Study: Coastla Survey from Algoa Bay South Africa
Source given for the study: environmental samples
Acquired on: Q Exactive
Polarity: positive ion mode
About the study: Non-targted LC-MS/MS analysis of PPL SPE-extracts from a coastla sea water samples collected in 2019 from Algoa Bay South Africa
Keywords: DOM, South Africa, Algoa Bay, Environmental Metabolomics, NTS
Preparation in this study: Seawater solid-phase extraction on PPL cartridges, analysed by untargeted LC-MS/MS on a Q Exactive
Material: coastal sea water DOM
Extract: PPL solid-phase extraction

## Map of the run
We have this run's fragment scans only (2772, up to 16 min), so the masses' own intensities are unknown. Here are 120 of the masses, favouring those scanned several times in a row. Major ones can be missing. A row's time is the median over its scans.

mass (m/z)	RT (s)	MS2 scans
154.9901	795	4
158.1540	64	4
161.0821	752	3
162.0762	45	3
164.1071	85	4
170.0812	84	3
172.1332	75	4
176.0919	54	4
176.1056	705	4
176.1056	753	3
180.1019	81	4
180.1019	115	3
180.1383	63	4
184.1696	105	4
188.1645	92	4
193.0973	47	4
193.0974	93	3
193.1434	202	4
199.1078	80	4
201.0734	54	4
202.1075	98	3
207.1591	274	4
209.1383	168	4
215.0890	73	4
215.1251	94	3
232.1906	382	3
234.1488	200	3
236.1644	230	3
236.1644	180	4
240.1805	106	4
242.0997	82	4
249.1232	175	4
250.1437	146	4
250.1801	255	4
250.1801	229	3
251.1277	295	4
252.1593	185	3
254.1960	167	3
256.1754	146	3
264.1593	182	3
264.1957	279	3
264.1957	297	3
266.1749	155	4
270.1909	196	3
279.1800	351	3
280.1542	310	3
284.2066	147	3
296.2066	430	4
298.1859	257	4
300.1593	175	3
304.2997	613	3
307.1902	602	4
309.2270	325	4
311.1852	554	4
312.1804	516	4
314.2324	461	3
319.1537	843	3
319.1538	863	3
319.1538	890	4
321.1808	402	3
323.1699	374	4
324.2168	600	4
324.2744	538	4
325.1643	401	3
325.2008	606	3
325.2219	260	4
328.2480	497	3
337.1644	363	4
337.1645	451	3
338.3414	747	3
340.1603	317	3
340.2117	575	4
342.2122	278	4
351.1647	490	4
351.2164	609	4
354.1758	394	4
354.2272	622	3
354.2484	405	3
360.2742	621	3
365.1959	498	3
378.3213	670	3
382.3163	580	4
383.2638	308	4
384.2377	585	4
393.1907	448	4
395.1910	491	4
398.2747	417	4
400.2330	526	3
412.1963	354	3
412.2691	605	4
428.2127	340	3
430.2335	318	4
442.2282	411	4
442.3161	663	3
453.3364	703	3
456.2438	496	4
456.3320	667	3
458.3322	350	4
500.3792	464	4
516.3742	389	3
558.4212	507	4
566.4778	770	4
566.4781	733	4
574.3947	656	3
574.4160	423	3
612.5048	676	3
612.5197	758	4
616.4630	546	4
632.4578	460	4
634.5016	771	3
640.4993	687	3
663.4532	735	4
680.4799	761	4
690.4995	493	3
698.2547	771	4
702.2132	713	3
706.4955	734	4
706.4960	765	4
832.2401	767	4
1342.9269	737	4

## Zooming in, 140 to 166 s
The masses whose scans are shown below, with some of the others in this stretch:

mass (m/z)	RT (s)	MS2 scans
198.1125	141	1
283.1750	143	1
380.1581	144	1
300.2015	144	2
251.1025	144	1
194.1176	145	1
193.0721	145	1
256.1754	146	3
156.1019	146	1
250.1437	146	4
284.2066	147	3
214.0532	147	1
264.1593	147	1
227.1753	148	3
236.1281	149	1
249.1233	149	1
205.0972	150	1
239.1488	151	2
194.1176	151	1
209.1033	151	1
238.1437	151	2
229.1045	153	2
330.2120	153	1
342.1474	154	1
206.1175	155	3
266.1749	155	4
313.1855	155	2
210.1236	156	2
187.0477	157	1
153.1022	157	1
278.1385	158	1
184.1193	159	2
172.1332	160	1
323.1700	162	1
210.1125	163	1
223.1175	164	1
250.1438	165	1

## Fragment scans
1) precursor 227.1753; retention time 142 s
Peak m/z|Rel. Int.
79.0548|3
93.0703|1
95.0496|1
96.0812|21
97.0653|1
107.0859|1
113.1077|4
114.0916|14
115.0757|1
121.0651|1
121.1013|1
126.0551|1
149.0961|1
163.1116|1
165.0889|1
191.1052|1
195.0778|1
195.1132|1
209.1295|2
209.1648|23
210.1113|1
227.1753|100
Ion formula C12H23N2O2+; adduct and structure open.
Peaks: 79.0548: C6H7+; 96.0812: C6H10N+; 97.0653: C6H9O+; 113.1077: C6H13N2+; 114.0916: C6H12NO+; 115.0757: C6H11O2+; 126.0551: C6H8NO2+; 149.0961: C10H13O+; 209.1648: C12H21N2O+ (loss of H2O); 227.1753: precursor

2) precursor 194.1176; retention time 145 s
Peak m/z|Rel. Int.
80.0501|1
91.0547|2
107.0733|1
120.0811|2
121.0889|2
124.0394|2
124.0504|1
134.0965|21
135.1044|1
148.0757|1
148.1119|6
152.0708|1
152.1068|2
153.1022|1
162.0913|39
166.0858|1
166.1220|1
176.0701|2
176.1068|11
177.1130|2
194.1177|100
C11H16NO2+; most likely C11H15NO2 as [M+H]+. No structure assigned.
Peaks: 91.0547: C7H7+; 120.0811: C8H10N+ (loss of C3H6O2); 124.0394: C6H6NO2+ (loss of C5H10); 134.0965: C9H12N+ (loss of C2H4O2); 148.1119: C10H14N+ (loss of CH2O2); 152.1068: C9H14NO+ (loss of C2H2O); 162.0913: C10H12NO+ (loss of CH4O); 176.1068: C11H14NO+ (loss of H2O); 194.1177: precursor

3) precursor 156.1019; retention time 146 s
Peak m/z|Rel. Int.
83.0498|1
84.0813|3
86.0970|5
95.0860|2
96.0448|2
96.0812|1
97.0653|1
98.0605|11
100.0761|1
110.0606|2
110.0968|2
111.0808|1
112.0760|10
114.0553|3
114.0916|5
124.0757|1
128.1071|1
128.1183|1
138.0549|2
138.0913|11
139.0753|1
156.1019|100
Ion formula C8H14NO2+; adduct and structure open.
Peaks: 83.0498: C5H7O+ (loss of C3H7NO); 84.0813: C5H10N+ (loss of C3H4O2); 86.0970: C5H12N+ (loss of C3H2O2); 95.0860: C7H11+ (loss of CH3NO2); 96.0448: C5H6NO+ (loss of C3H8O); 96.0812: C6H10N+ (loss of C2H4O2); 97.0653: C6H9O+ (loss of C2H5NO); 98.0605: C5H8NO+ (loss of C3H6O); 100.0761: C5H10NO+ (loss of C3H4O); 110.0606: C6H8NO+ (loss of C2H6O); 110.0968: C7H12N+ (loss of CH2O2); 111.0808: C7H11O+ (loss of CH3NO); 112.0760: C6H10NO+ (loss of C2H4O); 114.0553: C5H8NO2+ (loss of C3H6); 114.0916: C6H12NO+ (loss of C2H2O); 124.0757: C7H10NO+ (loss of CH4O); 128.1071: C7H14NO+ (loss of CO); 138.0913: C8H12NO+ (loss of H2O); 139.0753: C8H11O2+ (loss of NH3); 156.1019: precursor

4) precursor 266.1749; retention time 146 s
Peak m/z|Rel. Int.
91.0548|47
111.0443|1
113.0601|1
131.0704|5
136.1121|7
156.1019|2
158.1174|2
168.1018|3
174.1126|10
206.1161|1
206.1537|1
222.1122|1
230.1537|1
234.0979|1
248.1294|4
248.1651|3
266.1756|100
Ion formula C15H24NO3+; adduct and structure open.
Peaks: 91.0548: C7H7+; 131.0704: C6H11O3+; 136.1121: C9H14N+; 156.1019: C8H14NO2+; 158.1174: C8H16NO2+; 168.1018: C9H14NO2+ (loss of C6H10O); 174.1126: C8H16NO3+ (loss of C7H8); 248.1651: C15H22NO2+ (loss of H2O); 266.1756: precursor

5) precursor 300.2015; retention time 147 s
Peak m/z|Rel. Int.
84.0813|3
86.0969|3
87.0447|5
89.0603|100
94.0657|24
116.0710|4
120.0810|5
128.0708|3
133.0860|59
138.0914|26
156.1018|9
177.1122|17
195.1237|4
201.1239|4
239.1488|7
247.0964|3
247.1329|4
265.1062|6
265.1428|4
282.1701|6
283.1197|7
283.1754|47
Ion formula C12H30NO7+; adduct and structure open.
Peaks: 87.0447: C4H7O2+; 89.0603: C4H9O2+; 156.1018: C8H14NO2+; 239.1488: C10H23O6+ (loss of C2H7NO); 283.1754: C12H27O7+ (loss of NH3)

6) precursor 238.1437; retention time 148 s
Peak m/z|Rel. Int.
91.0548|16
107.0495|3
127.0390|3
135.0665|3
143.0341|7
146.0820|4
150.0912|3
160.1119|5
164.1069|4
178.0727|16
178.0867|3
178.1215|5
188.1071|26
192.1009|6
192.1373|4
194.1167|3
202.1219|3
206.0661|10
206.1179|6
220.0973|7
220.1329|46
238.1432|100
C13H20NO3+; most likely C13H19NO3 as [M+H]+. No structure assigned.
Peaks: 91.0548: C7H7+; 107.0495: C7H7O+; 127.0390: C6H7O3+; 146.0820: C6H12NO3+ (loss of C7H8); 150.0912: C9H12NO+ (loss of C4H8O2); 160.1119: C11H14N+ (loss of C2H6O3); 164.1069: C10H14NO+ (loss of C3H6O2); 178.0867: C10H12NO2+ (loss of C3H8O); 188.1071: C12H14NO+; 194.1167: C11H16NO2+ (loss of C2H4O); 202.1219: C13H16NO+ (loss of 2 H2O); 206.1179: C12H16NO2+ (loss of CH4O); 220.1329: C13H18NO2+ (loss of H2O); 238.1432: precursor

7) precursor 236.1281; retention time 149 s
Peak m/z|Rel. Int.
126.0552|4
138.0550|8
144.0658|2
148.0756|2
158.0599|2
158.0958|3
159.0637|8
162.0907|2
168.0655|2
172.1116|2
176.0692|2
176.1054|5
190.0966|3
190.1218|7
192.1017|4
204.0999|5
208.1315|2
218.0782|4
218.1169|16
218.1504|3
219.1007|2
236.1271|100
Ion formula C13H18NO3+; adduct and structure open.
Peaks: 126.0552: C6H8NO2+; 138.0550: C7H8NO2+ (loss of C6H10O); 144.0658: C6H10NO3+ (loss of C7H8); 148.0756: C9H10NO+ (loss of C4H8O2); 158.0599: C10H8NO+; 158.0958: C11H12N+ (loss of C2H6O3); 162.0907: C10H12NO+ (loss of C3H6O2); 168.0655: C8H10NO3+ (loss of C5H8); 172.1116: C12H14N+ (loss of CH2O2 + H2O); 192.1017: C11H14NO2+ (loss of C2H4O); 218.1169: C13H16NO2+ (loss of H2O); 236.1271: precursor

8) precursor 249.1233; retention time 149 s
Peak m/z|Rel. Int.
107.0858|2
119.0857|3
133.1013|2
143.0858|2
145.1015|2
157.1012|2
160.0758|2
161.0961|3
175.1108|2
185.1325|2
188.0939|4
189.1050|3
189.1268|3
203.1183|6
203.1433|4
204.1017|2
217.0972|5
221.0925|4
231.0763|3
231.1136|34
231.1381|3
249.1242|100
Ion formula C13H17N2O3+; adduct and structure open.
Peaks: 107.0858: C8H11+; 119.0857: C9H11+; 143.0858: C11H11+; 157.1012: C12H13+ (loss of CH4N2O3); 160.0758: C10H10NO+ (loss of C3H7NO2); 161.0961: C11H13O+ (loss of C2H4N2O2); 188.0939: C11H12N2O+•; 203.1183: C12H15N2O+ (loss of CH2O2); 204.1017: C12H14NO2+ (loss of CH3NO); 217.0972: C12H13N2O2+ (loss of CH4O); 221.0925: C11H13N2O3+ (loss of C2H4); 231.1136: C13H15N2O2+ (loss of H2O); 249.1242: precursor

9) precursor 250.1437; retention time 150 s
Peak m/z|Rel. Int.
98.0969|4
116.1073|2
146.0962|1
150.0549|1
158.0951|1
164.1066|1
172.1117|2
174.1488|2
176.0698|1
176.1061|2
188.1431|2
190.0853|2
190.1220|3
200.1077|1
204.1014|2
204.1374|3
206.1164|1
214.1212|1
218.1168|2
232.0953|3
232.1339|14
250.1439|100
Ion formula C14H20NO3+; adduct and structure open.
Peaks: 98.0969: C6H12N+; 116.1073: C6H14NO+; 146.0962: C10H12N+; 150.0549: C8H8NO2+; 164.1066: C10H14NO+ (loss of C4H6O2); 172.1117: C12H14N+ (loss of C2H6O3); 176.0698: C10H10NO2+ (loss of C4H10O); 188.1431: C13H18N+ (loss of CH2O3); 190.1220: C12H16NO+ (loss of C2H4O2); 200.1077: C13H14NO+; 204.1014: C12H14NO2+ (loss of C2H6O); 218.1168: C13H16NO2+ (loss of CH4O); 232.1339: C14H18NO2+ (loss of H2O); 250.1439: precursor

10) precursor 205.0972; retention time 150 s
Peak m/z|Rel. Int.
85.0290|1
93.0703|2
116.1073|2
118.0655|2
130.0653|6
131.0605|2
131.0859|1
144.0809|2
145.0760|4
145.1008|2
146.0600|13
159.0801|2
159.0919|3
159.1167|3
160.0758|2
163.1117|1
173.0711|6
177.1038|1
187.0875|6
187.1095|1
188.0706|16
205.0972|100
C11H13N2O2+; most likely C11H12N2O2 as [M+H]+. No structure assigned.
Peaks: 85.0290: C4H5O2+; 93.0703: C7H9+; 118.0655: C8H8N+ (loss of C3H5NO2); 130.0653: C9H8N+ (loss of C2H5NO2); 131.0605: C8H7N2+ (loss of C3H6O2); 131.0859: C10H11+ (loss of CH2N2O2); 144.0809: C10H10N+ (loss of CH3NO2); 145.0760: C9H9N2+ (loss of C2H4O2); 146.0600: C9H8NO+ (loss of C2H5NO); 159.0919: C10H11N2+ (loss of CH2O2); 160.0758: C10H10NO+ (loss of CH3NO); 173.0711: C10H9N2O+ (loss of CH4O); 187.0875: C11H11N2O+ (loss of H2O); 188.0706: C11H10NO2+ (loss of NH3); 205.0972: precursor
Candidates for C11H12N2O2 [M+H]+, with the chance of each: 2-(1H-indol-3-ylmethylamino)acetic acid, O=C(O)CNCc1c[nH]c2ccccc12 8%; Tryptophan, NC(Cc1c[nH]c2ccccc12)C(=O)O 4%; other 88%

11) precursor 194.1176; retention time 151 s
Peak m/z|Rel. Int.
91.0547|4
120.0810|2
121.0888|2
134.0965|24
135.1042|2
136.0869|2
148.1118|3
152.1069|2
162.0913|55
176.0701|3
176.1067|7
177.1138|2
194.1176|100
C11H16NO2+; most likely C11H15NO2 as [M+H]+. No structure assigned.
Peaks: 91.0547: C7H7+; 120.0810: C8H10N+ (loss of C3H6O2); 134.0965: C9H12N+ (loss of C2H4O2); 148.1118: C10H14N+ (loss of CH2O2); 152.1069: C9H14NO+ (loss of C2H2O); 162.0913: C10H12NO+ (loss of CH4O); 176.1067: C11H14NO+ (loss of H2O); 194.1176: precursor

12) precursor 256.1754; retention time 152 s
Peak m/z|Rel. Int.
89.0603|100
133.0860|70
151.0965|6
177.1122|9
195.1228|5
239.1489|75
Best structure, with high confidence: pentaethylene glycol, OCCOCCOCCOCCOCCO (C10H22O6, [M+NH4]+). Class: Organooxygen compounds.
Peaks: 89.0603: C4H9O2+ (*CCOCCO); 151.0965: C6H15O4+ (*OCCOCCOCCO); 177.1122: C8H17O4+ (*CCOCCOCCOCCO); 195.1228: C8H19O5+ (*OCCOCCOCCOCCO); 239.1489: C10H23O6+ (loss of NH3)
Candidates for C10H22O6 [M+NH4]+, with the chance of each: pentaethylene glycol, OCCOCCOCCOCCOCCO 91%; other 9%

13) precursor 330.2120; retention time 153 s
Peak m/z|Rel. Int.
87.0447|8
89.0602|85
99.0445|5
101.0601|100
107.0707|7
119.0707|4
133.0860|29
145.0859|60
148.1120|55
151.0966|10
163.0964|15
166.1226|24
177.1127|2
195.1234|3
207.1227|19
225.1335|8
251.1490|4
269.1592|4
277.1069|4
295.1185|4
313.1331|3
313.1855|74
Ion formula C13H32NO8+; adduct and structure open. Class: Glycerolipids.
Peaks: 87.0447: C4H7O2+; 89.0602: C4H9O2+; 99.0445: C5H7O2+; 101.0601: C5H9O2+; 107.0707: C4H11O3+; 151.0966: C6H15O4+; 163.0964: C7H15O4+; 166.1226: C10H16NO+; 225.1335: C9H21O6+; 269.1592: C11H25O7+ (loss of C2H7NO); 313.1855: C13H29O8+ (loss of NH3)

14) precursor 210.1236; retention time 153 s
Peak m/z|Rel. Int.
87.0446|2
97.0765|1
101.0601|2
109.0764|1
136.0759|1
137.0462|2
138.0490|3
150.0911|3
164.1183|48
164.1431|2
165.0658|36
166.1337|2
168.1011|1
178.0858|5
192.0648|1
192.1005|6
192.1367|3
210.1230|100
C10H16N3O2+; most likely C10H15N3O2 as [M+H]+. No structure assigned. Class: Carboxylic acids and derivatives.
Peaks: 87.0446: C4H7O2+; 150.0911: C9H12NO+ (loss of CH4N2O); 164.1183: C9H14N3+ (loss of CH2O2); 165.0658: C8H9N2O2+ (loss of C2H7N); 166.1337: C9H16N3+ (loss of CO2); 210.1230: precursor

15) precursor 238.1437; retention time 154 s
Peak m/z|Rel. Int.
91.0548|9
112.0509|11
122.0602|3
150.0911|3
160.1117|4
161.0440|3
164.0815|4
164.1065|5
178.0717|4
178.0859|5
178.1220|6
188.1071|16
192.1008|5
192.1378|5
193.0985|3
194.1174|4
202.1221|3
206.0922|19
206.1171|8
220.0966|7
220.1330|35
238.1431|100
Ion formula C13H20NO3+; adduct and structure open.
Peaks: 91.0548: C7H7+; 122.0602: C7H8NO+; 150.0911: C9H12NO+ (loss of C4H8O2); 160.1117: C11H14N+ (loss of C2H6O3); 164.1065: C10H14NO+ (loss of C3H6O2); 178.0859: C10H12NO2+ (loss of C3H8O); 178.1220: C11H16NO+ (loss of C2H4O2); 188.1071: C12H14NO+; 192.1378: C12H18NO+ (loss of CH2O2); 194.1174: C11H16NO2+ (loss of C2H4O); 202.1221: C13H16NO+ (loss of 2 H2O); 206.1171: C12H16NO2+ (loss of CH4O); 220.1330: C13H18NO2+ (loss of H2O); 238.1431: precursor

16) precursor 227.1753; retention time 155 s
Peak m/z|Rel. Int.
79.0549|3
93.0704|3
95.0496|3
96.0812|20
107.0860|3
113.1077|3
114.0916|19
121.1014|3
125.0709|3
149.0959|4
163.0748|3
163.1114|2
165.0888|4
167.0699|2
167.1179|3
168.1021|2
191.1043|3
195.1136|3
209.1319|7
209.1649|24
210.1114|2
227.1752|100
Ion formula C12H23N2O2+; adduct and structure open.
Peaks: 79.0549: C6H7+; 93.0704: C7H9+; 95.0496: C6H7O+; 96.0812: C6H10N+; 107.0860: C8H11+; 113.1077: C6H13N2+; 114.0916: C6H12NO+; 125.0709: C6H9N2O+; 149.0959: C10H13O+; 163.1114: C11H15O+; 167.1179: C9H15N2O+ (loss of C3H8O); 168.1021: C9H14NO2+ (loss of C3H9N); 209.1649: C12H21N2O+ (loss of H2O); 227.1752: precursor

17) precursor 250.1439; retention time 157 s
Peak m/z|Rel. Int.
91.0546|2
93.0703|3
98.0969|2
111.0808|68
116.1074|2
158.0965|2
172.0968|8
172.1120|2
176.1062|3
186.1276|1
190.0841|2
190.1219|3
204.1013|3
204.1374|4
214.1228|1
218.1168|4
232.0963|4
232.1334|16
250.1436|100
Ion formula C14H20NO3+; adduct and structure open.
Peaks: 111.0808: C7H11O+; 172.0968: C8H14NO3+ (loss of C6H6); 190.1219: C12H16NO+ (loss of C2H4O2); 218.1168: C13H16NO2+ (loss of CH4O); 232.1334: C14H18NO2+ (loss of H2O); 250.1436: precursor

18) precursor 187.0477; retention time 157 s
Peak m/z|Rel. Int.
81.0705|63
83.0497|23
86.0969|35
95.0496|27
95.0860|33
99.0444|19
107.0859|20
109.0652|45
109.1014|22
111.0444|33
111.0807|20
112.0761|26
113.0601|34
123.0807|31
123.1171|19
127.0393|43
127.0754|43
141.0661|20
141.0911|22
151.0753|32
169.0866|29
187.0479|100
Ion formula C8H8N2NaO2+; adduct and structure open. This ion alone may not settle the call. Some main peaks are unassigned, so the spectrum may be mixed.

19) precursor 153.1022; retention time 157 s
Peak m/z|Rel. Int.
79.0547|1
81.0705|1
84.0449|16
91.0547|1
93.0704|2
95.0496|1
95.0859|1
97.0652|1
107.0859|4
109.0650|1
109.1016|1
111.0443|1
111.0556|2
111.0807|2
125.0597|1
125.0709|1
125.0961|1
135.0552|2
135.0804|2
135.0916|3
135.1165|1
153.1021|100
Ion formula C8H13N2O+; adduct and structure open.
Peaks: 79.0547: C6H7+ (loss of C2H6N2O); 81.0705: C6H9+ (loss of C2H4N2O); 84.0449: C4H6NO+ (loss of C4H7N); 91.0547: C7H7+ (loss of CH6N2O); 93.0704: C7H9+ (loss of CH4N2O); 95.0496: C6H7O+ (loss of C2H6N2); 95.0859: C7H11+ (loss of CH2N2O); 97.0652: C6H9O+ (loss of C2H4N2); 109.0650: C7H9O+ (loss of CH4N2); 111.0556: C5H7N2O+ (loss of C3H6); 111.0807: C7H11O+ (loss of CH2N2); 125.0709: C6H9N2O+ (loss of C2H4); 153.1021: precursor

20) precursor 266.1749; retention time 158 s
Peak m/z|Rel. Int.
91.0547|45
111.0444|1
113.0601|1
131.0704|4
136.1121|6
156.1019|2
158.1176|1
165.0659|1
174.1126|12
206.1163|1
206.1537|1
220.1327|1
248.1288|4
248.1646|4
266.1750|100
Ion formula C15H24NO3+; adduct and structure open.
Peaks: 91.0547: C7H7+; 131.0704: C6H11O3+; 136.1121: C9H14N+; 174.1126: C8H16NO3+ (loss of C7H8); 248.1646: C15H22NO2+ (loss of H2O); 266.1750: precursor

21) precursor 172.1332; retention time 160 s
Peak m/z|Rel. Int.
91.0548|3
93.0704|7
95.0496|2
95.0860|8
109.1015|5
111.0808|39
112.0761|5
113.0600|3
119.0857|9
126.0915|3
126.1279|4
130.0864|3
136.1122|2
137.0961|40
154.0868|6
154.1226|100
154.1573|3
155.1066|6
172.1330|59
Tentative: gabapentin (C9H17NO2, [M+H]+), NCC1(CC(=O)O)CCCCC1, or a close isomer. Class: Organic acids and derivatives > Carboxylic acids and derivatives.
Peaks: 91.0548: C7H7+; 93.0704: C7H9+; 95.0860: C7H11+ (loss of C2H7NO2); 109.1015: C8H13+ (loss of CH5NO2); 119.0857: C9H11+ (loss of 2 H2O + NH3); 126.1279: C8H16N+ (loss of CH2O2); 136.1122: C9H14N+ (loss of 2 H2O); 137.0961: C9H13O+ (loss of H2O + NH3); 154.1226: C9H16NO+ (loss of H2O); 155.1066: C9H15O2+ (loss of NH3); 172.1330: precursor

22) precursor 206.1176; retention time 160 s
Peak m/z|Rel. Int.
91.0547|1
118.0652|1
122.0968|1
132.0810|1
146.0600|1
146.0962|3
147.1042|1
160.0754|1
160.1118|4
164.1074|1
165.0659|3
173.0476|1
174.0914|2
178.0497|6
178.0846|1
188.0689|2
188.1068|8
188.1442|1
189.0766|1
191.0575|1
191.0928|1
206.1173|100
Ion formula C12H16NO2+; adduct and structure open.
Peaks: 91.0547: C7H7+; 118.0652: C8H8N+ (loss of C4H8O2); 122.0968: C8H12N+ (loss of C4H4O2); 132.0810: C9H10N+ (loss of C3H6O2); 146.0600: C9H8NO+ (loss of C3H8O); 146.0962: C10H12N+ (loss of C2H4O2); 147.1042: C10H13N+•; 160.0754: C10H10NO+ (loss of C2H6O); 160.1118: C11H14N+ (loss of CH2O2); 164.1074: C10H14NO+ (loss of C2H2O); 174.0914: C11H12NO+ (loss of CH4O); 188.1068: C12H14NO+ (loss of H2O); 206.1173: precursor

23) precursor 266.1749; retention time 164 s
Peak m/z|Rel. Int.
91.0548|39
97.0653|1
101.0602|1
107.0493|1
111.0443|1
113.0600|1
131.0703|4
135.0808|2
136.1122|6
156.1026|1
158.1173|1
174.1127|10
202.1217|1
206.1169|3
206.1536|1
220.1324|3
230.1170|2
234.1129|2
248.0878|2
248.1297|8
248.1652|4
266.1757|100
Ion formula C15H24NO3+; adduct and structure open.
Peaks: 91.0548: C7H7+; 131.0703: C6H11O3+; 136.1122: C9H14N+; 174.1127: C8H16NO3+ (loss of C7H8); 206.1169: C12H16NO2+ (loss of C3H8O); 248.1652: C15H22NO2+ (loss of H2O); 266.1757: precursor

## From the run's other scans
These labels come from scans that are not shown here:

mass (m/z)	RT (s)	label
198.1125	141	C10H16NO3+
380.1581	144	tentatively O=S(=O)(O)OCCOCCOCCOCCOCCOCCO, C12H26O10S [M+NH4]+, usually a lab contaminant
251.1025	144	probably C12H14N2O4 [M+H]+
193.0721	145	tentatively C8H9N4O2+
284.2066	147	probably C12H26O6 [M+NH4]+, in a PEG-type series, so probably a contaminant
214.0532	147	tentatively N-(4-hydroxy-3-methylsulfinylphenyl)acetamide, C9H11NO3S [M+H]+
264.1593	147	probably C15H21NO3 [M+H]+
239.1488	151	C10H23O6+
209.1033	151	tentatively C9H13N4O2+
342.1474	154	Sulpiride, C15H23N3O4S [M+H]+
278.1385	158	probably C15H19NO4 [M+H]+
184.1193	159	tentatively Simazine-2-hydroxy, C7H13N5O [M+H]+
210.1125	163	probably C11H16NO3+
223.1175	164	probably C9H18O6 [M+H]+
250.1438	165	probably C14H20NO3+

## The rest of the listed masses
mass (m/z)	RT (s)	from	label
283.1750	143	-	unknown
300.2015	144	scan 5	C12H30NO7+, in a PEG-type series, so probably a contaminant
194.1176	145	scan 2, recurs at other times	probably C11H15NO2 [M+H]+ (perhaps background, or a peak's tail)
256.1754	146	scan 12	pentaethylene glycol, C10H22O6 [M+NH4]+, usually a lab contaminant
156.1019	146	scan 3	C8H14NO2+
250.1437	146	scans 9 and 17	C14H20NO3+
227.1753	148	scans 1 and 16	C12H23N2O2+
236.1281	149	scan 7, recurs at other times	C13H18NO3+ (perhaps background, or a peak's tail)
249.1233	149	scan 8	C13H17N2O3+
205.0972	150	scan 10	probably C11H12N2O2 [M+H]+
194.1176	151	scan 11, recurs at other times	probably C11H15NO2 [M+H]+ (perhaps background, or a peak's tail)
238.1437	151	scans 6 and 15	probably C13H19NO3 [M+H]+
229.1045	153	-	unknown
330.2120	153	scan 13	C13H32NO8+, in a PEG-type series, so probably a contaminant
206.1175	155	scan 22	C12H16NO2+
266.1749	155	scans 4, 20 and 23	C15H24NO3+
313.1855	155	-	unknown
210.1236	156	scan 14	probably C10H15N3O2 [M+H]+
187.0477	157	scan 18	probably C8H8N2NaO2+ (the spectrum may be mixed)
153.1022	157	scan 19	C8H13N2O+
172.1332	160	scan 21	tentatively gabapentin or an isomer, C9H17NO2 [M+H]+
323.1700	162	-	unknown